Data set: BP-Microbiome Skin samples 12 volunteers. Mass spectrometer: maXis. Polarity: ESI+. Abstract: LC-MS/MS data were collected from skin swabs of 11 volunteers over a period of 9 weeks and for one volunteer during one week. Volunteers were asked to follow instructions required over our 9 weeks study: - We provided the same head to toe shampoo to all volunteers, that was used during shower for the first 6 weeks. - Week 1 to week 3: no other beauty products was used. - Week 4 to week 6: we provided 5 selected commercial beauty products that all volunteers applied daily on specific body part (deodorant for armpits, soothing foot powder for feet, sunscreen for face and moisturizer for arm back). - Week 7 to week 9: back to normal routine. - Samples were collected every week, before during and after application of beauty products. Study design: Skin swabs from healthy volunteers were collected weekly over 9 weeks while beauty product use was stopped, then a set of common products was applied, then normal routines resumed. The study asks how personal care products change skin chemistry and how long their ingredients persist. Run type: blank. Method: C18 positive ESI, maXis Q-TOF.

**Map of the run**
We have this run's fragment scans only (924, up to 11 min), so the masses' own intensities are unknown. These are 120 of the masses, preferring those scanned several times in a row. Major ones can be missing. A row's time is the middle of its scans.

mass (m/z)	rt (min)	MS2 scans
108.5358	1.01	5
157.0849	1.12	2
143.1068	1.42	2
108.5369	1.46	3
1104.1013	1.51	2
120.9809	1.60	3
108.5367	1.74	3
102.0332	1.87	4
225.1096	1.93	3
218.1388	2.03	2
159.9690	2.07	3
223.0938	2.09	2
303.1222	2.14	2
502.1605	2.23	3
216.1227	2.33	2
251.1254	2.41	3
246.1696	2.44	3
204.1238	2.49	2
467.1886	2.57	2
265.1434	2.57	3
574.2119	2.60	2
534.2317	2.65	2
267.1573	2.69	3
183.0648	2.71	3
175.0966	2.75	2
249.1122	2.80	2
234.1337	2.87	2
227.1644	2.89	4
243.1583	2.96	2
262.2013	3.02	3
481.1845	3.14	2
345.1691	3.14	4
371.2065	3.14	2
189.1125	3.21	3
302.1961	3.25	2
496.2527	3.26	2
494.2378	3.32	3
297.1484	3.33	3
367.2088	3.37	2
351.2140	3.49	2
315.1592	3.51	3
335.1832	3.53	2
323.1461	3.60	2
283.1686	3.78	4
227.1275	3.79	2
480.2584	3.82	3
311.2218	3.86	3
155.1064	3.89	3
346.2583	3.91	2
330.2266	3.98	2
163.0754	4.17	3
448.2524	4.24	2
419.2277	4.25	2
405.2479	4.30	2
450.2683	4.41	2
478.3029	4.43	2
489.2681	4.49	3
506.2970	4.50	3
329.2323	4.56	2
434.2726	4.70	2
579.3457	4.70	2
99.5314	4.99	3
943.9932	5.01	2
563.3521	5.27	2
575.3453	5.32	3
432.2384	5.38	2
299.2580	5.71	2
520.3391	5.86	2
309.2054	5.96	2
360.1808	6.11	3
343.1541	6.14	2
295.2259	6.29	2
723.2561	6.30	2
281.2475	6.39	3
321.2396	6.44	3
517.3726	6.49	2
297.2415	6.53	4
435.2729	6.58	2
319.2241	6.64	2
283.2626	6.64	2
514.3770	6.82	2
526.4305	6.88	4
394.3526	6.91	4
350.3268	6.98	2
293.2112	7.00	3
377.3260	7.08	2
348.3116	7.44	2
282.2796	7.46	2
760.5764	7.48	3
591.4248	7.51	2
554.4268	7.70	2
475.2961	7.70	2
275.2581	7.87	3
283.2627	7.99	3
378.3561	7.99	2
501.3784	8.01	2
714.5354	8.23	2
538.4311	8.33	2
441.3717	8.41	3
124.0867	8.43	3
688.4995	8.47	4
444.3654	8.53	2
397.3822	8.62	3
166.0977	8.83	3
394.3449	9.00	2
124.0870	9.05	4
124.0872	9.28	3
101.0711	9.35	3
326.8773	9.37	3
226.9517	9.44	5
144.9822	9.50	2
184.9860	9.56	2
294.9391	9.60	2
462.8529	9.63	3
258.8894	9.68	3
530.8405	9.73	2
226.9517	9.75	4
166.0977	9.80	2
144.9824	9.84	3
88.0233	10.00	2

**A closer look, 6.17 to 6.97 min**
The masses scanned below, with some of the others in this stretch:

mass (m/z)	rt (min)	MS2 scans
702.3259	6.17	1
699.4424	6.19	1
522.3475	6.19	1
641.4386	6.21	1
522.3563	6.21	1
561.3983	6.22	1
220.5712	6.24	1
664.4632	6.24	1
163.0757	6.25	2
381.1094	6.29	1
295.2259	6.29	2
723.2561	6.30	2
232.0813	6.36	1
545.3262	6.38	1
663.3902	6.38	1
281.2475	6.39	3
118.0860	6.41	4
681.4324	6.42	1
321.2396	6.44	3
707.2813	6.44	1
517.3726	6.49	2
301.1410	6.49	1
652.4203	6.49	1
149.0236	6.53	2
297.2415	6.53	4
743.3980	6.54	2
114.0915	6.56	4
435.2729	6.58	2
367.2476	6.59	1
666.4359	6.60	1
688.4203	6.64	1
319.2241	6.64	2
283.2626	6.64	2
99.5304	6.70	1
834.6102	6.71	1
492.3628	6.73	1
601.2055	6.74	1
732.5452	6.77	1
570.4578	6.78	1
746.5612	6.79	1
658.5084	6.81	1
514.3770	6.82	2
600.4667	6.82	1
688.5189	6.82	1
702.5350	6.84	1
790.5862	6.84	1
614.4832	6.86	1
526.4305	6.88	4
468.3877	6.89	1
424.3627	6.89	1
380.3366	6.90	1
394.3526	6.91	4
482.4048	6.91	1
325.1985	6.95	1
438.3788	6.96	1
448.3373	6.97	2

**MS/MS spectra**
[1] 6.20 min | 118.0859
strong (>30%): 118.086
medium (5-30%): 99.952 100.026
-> Best ion formula, uncertain: C5H12NO2+. This scan alone may not settle the call.

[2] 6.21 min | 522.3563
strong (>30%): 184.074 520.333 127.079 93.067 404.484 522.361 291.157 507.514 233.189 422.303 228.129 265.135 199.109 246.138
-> Best ion formula, uncertain: C26H53NO7P+. Much of the strong signal is not assigned to this ion.

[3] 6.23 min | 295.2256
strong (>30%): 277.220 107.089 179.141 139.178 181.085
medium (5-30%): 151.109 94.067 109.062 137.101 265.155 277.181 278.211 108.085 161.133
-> Ion formula C18H31O3+; adduct and structure open. This scan alone may not settle the call. Much of the strong signal is not assigned to this ion.

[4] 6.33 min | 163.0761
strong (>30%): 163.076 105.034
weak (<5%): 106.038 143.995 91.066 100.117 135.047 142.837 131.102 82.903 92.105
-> Ion formula C10H11O2+; adduct and structure open. This scan alone may not settle the call. (p = 0.97).
Structure candidates, most likely first:
Benzoylacetone, CC(=O)CC(=O)c1ccccc1 as [M+H]+ (0.16)
Allyl benzoate, C=CCOC(=O)c1ccccc1 as [M+H]+ (0.05)
3-hydroxypropyl benzoate, O=C(OCCCO)c1ccccc1 as [M+H-H2O]+ (0.03)
none of these (0.76)
Assigned peaks:
m/z 163.076 C10H11O2+ precursor
m/z 105.034 C7H5O+ (C3H6O lost)

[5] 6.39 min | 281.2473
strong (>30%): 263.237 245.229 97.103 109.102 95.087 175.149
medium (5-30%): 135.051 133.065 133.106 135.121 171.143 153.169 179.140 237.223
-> Ion formula C18H33O2+; adduct and structure open. Much of the strong signal is not assigned to this ion.

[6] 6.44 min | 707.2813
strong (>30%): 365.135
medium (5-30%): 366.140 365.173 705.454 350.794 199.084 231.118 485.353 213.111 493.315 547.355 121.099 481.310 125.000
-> Best ion formula, uncertain: C40H44NaO10+. Another ion of the same compound would help confirm this. (p = 0.52).
Assigned peaks:
m/z 231.118 C18H15+

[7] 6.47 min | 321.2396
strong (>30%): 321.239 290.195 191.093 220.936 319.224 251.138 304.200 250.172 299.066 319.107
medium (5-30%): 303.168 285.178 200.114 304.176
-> Best ion formula, uncertain: C18H34NaO3+. Another ion of the same compound would help confirm this. Much of the strong signal is not assigned to this ion.

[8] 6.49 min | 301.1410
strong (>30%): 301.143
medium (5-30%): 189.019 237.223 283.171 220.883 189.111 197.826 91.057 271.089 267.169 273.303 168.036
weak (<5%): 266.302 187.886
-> Best ion formula, uncertain: C16H22NaO4+. This scan alone may not settle the call.

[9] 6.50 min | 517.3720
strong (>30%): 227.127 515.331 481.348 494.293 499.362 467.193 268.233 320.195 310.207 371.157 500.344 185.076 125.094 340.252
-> Best ion formula, uncertain: C26H54NaO8+. Another ion of the same compound would help confirm this. Much of the strong signal is not assigned to this ion.

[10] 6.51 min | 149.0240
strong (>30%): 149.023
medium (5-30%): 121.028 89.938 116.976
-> Best ion formula, uncertain: C8H5O3+.

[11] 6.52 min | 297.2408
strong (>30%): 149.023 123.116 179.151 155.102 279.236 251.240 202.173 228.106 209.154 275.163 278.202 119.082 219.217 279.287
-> Best ion formula, uncertain: C18H33O3+. This scan alone may not settle the call. Much of the strong signal is not assigned to this ion.

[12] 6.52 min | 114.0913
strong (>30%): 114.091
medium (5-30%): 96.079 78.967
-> Best ion formula, uncertain: C6H12NO+. This scan alone may not settle the call.

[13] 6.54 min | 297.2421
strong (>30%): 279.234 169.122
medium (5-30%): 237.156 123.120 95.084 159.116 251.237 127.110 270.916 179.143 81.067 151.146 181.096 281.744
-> Ion formula C18H33O3+; adduct and structure open. Much of the strong signal is not assigned to this ion.

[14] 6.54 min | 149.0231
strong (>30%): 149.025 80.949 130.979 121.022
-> Best ion formula, uncertain: C8H5O3+. This scan alone may not settle the call.

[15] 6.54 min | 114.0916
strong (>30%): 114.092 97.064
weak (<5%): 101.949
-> Best ion formula, uncertain: C6H12NO+. This scan alone may not settle the call. (p = 0.86).
Assigned peaks:
m/z 114.092 C6H12NO+ precursor
m/z 97.064 C6H9O+ (NH3 lost)

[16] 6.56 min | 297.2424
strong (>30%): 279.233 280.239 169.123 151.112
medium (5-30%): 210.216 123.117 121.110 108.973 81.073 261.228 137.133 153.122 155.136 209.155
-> Ion formula C18H33O3+; adduct and structure open. Much of the strong signal is not assigned to this ion.

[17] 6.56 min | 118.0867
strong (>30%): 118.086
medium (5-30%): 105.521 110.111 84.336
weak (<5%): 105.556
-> Ion formula C5H12NO2+; adduct and structure open. This scan alone may not settle the call.

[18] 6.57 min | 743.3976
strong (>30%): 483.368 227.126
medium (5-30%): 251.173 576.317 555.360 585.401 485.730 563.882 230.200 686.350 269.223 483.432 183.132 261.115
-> Not annotated.

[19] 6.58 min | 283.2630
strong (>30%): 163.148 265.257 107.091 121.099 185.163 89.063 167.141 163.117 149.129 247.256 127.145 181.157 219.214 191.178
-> Ion formula C18H35O2+; adduct and structure open. This scan alone may not settle the call. Much of the strong signal is not assigned to this ion.

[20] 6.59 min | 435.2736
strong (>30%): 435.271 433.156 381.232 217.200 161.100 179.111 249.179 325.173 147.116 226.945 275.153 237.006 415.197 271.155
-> Unknown.

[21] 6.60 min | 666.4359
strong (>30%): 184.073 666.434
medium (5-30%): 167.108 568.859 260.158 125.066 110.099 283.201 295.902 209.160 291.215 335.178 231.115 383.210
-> Best ion formula, uncertain: C33H65NO10P+. (p = 0.57).
Assigned peaks:
m/z 666.434 C33H65NO10P+ precursor
m/z 291.215 C15H31O5+
m/z 283.201 C13H32O4P+
m/z 184.073 C5H15NO4P+
m/z 167.108 C10H15O2+

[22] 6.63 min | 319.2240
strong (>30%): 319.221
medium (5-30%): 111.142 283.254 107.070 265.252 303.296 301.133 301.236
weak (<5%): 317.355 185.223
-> Best ion formula, uncertain: C18H32NaO3+. Another ion of the same compound would help confirm this.

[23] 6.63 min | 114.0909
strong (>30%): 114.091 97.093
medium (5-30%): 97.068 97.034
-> Best ion formula, uncertain: C6H12NO+.

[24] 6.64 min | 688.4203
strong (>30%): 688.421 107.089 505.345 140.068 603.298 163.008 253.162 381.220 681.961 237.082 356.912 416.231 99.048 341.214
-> Best ion formula, uncertain: C33H64NNaO10P+. Another ion of the same compound would help confirm this. (p = 0.54).
Assigned peaks:
m/z 688.421 C33H64NNaO10P+ precursor
m/z 140.068 C5H11NNaO2+

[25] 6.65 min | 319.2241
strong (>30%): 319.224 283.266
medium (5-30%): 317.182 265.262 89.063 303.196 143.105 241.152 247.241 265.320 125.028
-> Ion formula C18H32NaO3+; adduct and structure open. Another ion of the same compound would help confirm this.

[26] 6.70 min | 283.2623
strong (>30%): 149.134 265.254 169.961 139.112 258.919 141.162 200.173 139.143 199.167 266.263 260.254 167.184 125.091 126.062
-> Best ion formula, uncertain: C18H35O2+. Much of the strong signal is not assigned to this ion.

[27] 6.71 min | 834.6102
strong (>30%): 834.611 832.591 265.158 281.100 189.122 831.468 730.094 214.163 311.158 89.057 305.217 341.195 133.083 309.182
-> Best ion formula, uncertain: C48H84NO10+. This spectrum alone may not be enough to confirm it.

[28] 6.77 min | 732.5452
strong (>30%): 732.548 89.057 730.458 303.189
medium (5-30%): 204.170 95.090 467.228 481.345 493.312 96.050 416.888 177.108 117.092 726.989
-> Best ion formula, uncertain: C36H78NO13+. This scan alone may not settle the call.

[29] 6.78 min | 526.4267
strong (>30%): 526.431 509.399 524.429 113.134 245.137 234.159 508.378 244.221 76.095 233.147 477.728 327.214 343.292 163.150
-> Best ion formula, uncertain: C27H60NO8+. This scan alone may not settle the call. Much of the strong signal is not assigned to this ion.

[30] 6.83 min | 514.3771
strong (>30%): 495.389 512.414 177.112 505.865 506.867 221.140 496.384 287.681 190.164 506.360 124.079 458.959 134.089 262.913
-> No annotation.

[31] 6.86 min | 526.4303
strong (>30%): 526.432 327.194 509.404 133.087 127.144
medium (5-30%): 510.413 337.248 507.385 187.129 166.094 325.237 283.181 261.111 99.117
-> Best ion formula, uncertain: C27H60NO8+. This scan alone may not settle the call.

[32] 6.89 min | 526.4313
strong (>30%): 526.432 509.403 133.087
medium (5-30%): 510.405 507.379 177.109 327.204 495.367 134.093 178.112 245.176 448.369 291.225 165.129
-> Best ion formula, uncertain: C27H60NO8+. This scan alone may not settle the call.

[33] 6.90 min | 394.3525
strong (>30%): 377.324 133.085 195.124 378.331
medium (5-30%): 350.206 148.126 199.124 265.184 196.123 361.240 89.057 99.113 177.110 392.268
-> Ion formula C21H48NO5+; adduct and structure open. This scan alone may not settle the call.

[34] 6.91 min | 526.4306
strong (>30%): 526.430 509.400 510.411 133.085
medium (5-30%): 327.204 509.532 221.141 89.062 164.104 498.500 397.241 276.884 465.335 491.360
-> Best ion formula, uncertain: C27H60NO8+. This scan alone may not settle the call.

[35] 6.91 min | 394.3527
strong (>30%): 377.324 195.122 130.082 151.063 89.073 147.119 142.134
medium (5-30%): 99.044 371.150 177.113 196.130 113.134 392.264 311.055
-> Ion formula C21H48NO5+; adduct and structure open. This scan alone may not settle the call. Much of the strong signal is not assigned to this ion.

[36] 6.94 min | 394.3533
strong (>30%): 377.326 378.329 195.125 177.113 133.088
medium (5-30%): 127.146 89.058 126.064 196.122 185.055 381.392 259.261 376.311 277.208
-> Ion formula C21H48NO5+; adduct and structure open. This scan alone may not settle the call.

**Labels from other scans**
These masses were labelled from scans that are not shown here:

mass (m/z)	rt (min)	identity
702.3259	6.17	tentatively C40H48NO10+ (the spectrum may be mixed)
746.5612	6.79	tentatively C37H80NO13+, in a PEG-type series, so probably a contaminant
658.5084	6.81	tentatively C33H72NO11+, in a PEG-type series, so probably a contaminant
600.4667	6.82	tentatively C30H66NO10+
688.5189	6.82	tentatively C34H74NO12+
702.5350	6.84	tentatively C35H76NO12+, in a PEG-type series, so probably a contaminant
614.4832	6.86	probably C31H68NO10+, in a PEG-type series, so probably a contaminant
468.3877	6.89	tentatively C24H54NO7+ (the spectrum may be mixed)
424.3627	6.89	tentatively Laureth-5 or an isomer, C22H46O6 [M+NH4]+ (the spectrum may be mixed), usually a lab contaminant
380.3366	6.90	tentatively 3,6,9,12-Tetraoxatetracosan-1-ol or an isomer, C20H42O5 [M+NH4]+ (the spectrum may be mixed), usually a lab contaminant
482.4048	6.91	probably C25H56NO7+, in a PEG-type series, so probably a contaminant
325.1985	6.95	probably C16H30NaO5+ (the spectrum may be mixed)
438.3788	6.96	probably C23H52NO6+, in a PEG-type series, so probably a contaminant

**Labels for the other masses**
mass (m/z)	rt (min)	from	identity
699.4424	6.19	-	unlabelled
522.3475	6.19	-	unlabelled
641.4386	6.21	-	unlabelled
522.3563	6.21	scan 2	tentatively C26H53NO7P+ (the spectrum may be mixed)
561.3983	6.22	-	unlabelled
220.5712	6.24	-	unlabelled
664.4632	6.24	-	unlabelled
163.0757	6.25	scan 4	probably C10H11O2+
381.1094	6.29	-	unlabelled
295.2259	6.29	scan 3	probably C18H31O3+ (the spectrum may be mixed)
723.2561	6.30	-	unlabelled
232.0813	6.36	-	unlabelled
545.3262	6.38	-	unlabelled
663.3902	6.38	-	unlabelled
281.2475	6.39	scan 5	probably C18H33O2+ (the spectrum may be mixed)
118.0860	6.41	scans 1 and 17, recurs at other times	tentatively C5H12NO2+ (perhaps background, or a peak's tail)
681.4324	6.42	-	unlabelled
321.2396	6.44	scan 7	tentatively C18H34NaO3+ (the spectrum may be mixed)
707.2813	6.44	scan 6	tentatively C40H44NaO10+
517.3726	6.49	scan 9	tentatively C26H54NaO8+ (the spectrum may be mixed)
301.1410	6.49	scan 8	tentatively C16H22NaO4+
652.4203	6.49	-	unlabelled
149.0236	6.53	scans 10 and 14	tentatively C8H5O3+
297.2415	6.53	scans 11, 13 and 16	tentatively C18H33O3+ (the spectrum may be mixed)
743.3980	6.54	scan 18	unlabelled
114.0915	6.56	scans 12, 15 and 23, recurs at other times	tentatively C6H12NO+ (perhaps background, or a peak's tail)
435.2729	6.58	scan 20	unlabelled
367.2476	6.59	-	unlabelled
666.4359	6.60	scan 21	tentatively C33H65NO10P+
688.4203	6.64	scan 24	tentatively C33H64NNaO10P+
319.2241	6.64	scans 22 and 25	tentatively C18H32NaO3+
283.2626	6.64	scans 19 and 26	probably C18H35O2+ (the spectrum may be mixed)
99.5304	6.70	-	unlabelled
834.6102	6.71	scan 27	tentatively C48H84NO10+, in a PEG-type series, so probably a contaminant
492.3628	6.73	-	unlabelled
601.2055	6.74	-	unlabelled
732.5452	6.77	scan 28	tentatively C36H78NO13+
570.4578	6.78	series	probably an ethoxylated polymer, in a series 44.026 Da apart in neutral mass
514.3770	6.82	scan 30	unlabelled
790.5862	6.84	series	probably an ethoxylated polymer, in a series 44.026 Da apart in neutral mass
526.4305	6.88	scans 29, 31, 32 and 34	tentatively C27H60NO8+ (the spectrum may be mixed), in a PEG-type series, so probably a contaminant
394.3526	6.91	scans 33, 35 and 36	probably C21H48NO5+, in a PEG-type series, so probably a contaminant
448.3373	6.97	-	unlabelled